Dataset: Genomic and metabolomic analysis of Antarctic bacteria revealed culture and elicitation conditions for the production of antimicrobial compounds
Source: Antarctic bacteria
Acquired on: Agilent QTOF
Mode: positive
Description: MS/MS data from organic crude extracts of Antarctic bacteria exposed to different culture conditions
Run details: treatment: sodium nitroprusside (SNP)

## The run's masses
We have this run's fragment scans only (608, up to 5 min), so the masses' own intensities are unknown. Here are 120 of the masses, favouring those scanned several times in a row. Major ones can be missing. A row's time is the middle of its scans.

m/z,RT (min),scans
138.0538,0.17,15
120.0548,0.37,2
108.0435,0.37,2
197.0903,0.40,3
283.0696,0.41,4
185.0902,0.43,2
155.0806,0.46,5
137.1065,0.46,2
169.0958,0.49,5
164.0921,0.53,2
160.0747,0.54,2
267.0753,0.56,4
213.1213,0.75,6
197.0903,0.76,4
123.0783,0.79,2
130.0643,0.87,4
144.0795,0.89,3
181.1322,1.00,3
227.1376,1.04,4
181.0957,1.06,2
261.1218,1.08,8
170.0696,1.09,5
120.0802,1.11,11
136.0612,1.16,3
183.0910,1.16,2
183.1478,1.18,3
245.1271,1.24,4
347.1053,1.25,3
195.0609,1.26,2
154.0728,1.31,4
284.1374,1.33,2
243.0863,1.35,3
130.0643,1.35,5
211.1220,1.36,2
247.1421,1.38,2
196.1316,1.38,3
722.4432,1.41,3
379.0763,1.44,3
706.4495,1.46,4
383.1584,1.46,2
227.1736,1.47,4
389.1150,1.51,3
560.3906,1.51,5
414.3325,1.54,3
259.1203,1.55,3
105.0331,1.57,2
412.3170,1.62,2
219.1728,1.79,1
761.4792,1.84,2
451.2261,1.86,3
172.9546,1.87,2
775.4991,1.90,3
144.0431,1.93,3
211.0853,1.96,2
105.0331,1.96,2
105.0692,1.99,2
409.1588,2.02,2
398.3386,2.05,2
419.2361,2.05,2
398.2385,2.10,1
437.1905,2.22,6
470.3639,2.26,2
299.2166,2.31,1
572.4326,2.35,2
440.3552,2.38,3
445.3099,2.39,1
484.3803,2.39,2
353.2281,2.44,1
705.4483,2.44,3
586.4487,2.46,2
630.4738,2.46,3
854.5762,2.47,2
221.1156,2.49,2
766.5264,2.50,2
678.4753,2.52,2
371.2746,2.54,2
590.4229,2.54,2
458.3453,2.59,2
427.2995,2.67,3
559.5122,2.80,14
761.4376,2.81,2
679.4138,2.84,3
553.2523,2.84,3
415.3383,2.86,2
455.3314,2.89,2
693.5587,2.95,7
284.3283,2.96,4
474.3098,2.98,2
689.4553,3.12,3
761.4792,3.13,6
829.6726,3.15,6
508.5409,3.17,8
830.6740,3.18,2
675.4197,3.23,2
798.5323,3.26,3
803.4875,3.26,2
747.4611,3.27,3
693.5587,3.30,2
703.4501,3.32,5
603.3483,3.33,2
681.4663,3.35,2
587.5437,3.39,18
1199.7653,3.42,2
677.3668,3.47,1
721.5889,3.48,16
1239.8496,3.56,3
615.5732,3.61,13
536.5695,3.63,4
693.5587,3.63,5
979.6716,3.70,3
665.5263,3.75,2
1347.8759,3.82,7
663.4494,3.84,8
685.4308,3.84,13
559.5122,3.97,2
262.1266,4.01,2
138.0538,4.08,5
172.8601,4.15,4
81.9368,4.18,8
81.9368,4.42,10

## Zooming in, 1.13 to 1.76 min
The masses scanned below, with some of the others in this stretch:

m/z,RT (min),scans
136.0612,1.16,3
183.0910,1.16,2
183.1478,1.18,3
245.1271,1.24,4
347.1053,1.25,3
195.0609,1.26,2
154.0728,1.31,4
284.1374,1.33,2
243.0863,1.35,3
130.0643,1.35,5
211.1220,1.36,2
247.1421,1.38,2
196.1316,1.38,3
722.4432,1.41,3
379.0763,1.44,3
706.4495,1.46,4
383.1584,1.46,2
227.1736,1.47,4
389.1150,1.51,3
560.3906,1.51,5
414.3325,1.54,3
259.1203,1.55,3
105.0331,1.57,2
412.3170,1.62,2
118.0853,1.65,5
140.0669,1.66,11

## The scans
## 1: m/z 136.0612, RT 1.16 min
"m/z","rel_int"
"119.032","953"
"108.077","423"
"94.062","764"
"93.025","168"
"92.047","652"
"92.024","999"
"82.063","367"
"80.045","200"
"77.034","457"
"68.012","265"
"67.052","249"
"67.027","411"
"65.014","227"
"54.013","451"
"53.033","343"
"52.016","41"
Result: The ion is C5H6N5+. Some main peaks are unassigned, so the spectrum may be mixed.

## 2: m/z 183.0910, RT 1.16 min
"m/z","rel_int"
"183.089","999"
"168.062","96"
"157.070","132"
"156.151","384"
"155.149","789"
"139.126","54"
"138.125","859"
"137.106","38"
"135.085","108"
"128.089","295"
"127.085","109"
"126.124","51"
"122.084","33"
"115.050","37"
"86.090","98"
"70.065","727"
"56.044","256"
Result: The ion is C12H11N2+. A better scan would help confirm this.

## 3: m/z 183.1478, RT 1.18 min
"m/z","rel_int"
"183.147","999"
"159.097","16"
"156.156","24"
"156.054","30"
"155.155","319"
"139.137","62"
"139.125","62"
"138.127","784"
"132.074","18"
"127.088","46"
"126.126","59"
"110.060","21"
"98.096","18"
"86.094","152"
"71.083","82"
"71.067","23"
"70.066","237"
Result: Mass differences fit CH3NO to 138.127. Likely formula C10H18N2O ([M+H]+, ion C10H19N2O+). Confidence 0.72. Class: Carboxylic acids and derivatives.

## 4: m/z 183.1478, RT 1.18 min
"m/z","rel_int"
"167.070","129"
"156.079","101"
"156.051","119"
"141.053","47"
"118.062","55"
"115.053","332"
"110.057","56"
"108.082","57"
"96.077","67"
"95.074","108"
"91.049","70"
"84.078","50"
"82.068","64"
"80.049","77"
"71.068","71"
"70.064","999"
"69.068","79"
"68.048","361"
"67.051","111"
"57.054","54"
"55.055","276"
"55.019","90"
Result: Likely formula C10H18N2O ([M+H]+, ion C10H19N2O+). A better scan would help confirm this. Confidence 0.80.

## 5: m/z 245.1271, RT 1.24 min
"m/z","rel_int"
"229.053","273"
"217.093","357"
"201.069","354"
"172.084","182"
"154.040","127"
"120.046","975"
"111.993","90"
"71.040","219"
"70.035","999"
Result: Best ion formula, uncertain: C14H17N2O2+. A better scan would help confirm this.

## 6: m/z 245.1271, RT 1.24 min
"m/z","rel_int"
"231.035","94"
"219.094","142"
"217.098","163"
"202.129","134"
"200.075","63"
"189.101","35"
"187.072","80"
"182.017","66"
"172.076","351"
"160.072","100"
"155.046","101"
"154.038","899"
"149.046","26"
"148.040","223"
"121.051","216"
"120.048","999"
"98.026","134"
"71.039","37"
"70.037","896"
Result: Best ion formula, uncertain: C14H17N2O2+. A better scan would help confirm this. Some main peaks are unassigned, so the spectrum may be mixed.

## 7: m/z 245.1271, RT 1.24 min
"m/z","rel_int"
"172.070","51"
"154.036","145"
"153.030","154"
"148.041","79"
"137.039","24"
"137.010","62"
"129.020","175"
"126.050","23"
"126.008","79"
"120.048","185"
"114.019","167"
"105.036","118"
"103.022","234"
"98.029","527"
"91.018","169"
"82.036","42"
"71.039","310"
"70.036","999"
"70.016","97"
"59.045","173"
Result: Best ion formula, uncertain: C14H17N2O2+. A better scan would help confirm this. Some main peaks are unassigned, so the spectrum may be mixed.

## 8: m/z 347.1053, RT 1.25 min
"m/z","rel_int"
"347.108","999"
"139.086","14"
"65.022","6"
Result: Best ion formula, uncertain: C20H16ClN4+. A better scan would help confirm this.

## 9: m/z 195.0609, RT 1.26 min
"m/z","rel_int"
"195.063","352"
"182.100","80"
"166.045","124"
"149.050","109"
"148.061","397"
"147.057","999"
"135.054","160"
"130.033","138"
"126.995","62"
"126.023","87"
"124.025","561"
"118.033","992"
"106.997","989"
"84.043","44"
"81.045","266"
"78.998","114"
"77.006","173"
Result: Likely formula C6H14N2OS2 ([M+H]+, ion C6H15N2OS2+). Confidence 0.94.

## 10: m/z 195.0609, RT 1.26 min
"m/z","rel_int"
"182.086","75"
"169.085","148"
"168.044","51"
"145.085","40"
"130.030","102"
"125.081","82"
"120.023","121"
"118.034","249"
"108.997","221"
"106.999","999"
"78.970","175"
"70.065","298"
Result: Likely formula C6H14N2OS2 ([M+H]+, ion C6H15N2OS2+). A better scan would help confirm this. Confidence 0.92.

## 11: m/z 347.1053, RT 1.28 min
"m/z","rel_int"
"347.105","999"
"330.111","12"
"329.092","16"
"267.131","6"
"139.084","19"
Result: Best ion formula, uncertain: C20H16ClN4+. A better scan would help confirm this.

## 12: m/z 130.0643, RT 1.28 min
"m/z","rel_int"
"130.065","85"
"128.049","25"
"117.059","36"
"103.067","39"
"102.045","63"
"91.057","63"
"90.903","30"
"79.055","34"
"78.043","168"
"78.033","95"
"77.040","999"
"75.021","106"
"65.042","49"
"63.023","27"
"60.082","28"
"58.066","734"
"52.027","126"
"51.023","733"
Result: The ion is C9H8N+. Confidence 1.00.

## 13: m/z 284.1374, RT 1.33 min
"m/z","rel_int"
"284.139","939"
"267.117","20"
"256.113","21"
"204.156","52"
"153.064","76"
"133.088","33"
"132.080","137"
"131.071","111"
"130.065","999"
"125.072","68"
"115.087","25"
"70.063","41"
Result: Neutral formula C16H17N3O2 ([M+H]+); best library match cyclo(L-Trp-L-Pro), SMILES O=C1NC(Cc2c[nH]c3ccccc23)C(=O)N2CCCC12. (Organic acids and derivatives / Carboxylic acids and derivatives)

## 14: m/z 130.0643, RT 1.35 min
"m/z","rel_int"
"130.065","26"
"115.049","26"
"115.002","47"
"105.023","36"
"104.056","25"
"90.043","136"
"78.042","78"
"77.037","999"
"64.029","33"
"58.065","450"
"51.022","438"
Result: The ion is C9H8N+. Confidence 1.00.

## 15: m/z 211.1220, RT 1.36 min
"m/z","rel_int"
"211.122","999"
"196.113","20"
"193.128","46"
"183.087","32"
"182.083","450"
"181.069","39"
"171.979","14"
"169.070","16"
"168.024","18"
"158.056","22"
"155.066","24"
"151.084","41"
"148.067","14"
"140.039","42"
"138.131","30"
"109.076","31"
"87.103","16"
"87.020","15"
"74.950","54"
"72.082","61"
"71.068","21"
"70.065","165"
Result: C14H14N2, seen as [M+H]+; assigned to 3-Amino-9-ethylcarbazole, CCn1c2ccccc2c2cc(N)ccc21. Confidence 0.95. Class: Indoles and derivatives.
Chance of each structure for C14H14N2 [M+H]+: 95% 3-Amino-9-ethylcarbazole, CCn1c2ccccc2c2cc(N)ccc21; 5% none of these

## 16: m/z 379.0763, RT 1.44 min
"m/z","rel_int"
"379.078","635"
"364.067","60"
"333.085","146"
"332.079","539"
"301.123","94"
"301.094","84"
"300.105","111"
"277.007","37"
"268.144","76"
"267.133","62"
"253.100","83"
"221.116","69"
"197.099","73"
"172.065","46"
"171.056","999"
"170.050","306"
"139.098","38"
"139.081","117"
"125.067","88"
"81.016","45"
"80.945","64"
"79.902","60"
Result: Ranked ion formulas (unconfirmed): C17H19N2O4S2+ 0.20.

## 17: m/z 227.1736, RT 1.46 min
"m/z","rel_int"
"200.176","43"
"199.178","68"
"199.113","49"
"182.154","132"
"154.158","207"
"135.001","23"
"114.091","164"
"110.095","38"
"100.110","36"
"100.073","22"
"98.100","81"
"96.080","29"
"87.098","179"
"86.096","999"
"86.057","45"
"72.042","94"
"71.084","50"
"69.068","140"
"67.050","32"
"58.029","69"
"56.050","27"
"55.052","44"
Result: The ion is C12H23N2O2+. Confidence 1.00.

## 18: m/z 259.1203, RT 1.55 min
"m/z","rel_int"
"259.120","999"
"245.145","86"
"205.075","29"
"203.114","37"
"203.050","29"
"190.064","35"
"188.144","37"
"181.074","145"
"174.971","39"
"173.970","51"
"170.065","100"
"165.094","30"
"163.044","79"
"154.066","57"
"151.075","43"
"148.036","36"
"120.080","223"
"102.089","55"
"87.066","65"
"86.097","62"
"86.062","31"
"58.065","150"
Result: Mass differences fit C6H6 to 181.074. The ion is C18H15N2+. A better scan would help confirm this.

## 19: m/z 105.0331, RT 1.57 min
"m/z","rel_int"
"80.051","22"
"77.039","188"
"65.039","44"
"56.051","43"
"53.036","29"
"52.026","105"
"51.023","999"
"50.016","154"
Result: Best ion formula, uncertain: C7H5O+. Confidence 0.85.

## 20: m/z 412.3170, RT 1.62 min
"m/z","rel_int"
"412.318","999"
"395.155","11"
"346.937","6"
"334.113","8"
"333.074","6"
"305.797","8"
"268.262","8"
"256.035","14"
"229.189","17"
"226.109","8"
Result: The ion is C27H42NO2+. A better scan would help confirm this.

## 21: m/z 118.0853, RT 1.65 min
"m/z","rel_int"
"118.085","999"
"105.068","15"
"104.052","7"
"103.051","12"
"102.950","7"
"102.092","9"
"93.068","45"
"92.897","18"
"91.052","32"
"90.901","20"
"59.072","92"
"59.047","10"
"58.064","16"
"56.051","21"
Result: Mass differences fit C2H4O2 to 58.064. The ion is C5H12NO2+.

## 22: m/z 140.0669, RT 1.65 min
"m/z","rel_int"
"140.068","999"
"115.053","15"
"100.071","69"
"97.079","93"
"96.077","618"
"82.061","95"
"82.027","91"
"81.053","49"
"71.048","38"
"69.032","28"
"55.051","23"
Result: Mass differences fit CO2 to 96.077. Best ion formula, uncertain: C5H11NNaO2+. Confidence 0.87.

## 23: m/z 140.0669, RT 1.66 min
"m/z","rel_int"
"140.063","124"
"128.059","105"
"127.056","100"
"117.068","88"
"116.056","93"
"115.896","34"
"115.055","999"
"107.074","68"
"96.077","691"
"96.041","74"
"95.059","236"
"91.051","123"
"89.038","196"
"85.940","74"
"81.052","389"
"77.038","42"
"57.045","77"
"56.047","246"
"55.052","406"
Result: Mass differences fit CO2 to 96.077. Best ion formula, uncertain: C5H11NNaO2+. A better scan would help confirm this. Some main peaks are unassigned, so the spectrum may be mixed.

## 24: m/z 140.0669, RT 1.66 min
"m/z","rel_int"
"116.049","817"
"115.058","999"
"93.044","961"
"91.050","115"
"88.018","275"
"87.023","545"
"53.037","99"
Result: Best ion formula, uncertain: C5H11NNaO2+. A better scan would help confirm this. Some main peaks are unassigned, so the spectrum may be mixed.

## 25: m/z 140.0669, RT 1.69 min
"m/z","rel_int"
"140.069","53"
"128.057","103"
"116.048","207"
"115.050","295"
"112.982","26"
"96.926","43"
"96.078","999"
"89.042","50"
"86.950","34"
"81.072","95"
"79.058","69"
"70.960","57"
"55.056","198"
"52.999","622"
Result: Mass differences fit CO2 to 96.078. Best ion formula, uncertain: C5H11NNaO2+. A better scan would help confirm this. Confidence 0.85.

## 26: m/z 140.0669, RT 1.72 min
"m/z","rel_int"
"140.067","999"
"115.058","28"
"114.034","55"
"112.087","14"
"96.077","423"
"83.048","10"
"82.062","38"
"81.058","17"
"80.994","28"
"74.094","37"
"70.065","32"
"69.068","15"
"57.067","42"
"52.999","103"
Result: Mass differences fit CO2 to 96.077. Likely formula C5H11NO2 ([M+Na]+, ion C5H11NNaO2+). Confidence 0.82.

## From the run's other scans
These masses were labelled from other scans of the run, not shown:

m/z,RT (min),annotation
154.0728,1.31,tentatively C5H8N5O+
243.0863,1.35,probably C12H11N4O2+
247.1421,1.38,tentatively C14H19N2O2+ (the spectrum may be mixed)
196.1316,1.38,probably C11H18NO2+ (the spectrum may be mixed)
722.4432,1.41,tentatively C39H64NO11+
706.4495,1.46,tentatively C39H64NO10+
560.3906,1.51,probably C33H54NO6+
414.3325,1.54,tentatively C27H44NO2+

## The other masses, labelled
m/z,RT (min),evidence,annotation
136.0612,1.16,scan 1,probably C5H6N5+ (the spectrum may be mixed)
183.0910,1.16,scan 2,probably C12H11N2+
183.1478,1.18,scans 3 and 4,probably C10H18N2O [M+H]+
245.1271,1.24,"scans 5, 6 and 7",tentatively C14H17N2O2+
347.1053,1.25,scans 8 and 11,tentatively C20H16ClN4+
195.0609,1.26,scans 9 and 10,probably C6H14N2OS2 [M+H]+
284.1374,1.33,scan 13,"putatively cyclo(L-Trp-L-Pro), C16H17N3O2 [M+H]+"
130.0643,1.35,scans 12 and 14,C9H8N+
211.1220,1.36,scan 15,"3-Amino-9-ethylcarbazole, C14H14N2 [M+H]+, usually a lab contaminant"
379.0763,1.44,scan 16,unknown
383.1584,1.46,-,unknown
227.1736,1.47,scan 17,C12H23N2O2+
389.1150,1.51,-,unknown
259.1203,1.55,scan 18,probably C18H15N2+
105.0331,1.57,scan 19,tentatively C7H5O+
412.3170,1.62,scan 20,probably C27H42NO2+
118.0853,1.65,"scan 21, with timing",probably [M+H]+ of the molecule that gives 140.0669 (C5H11NO2)
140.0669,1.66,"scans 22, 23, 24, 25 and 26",probably C5H11NO2 [M+Na]+

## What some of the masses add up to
- At 1.66 min, 2 masses probably come from one molecule, C5H11NO2: 140.0669 [M+Na]+ and 118.0853 [M+H]+.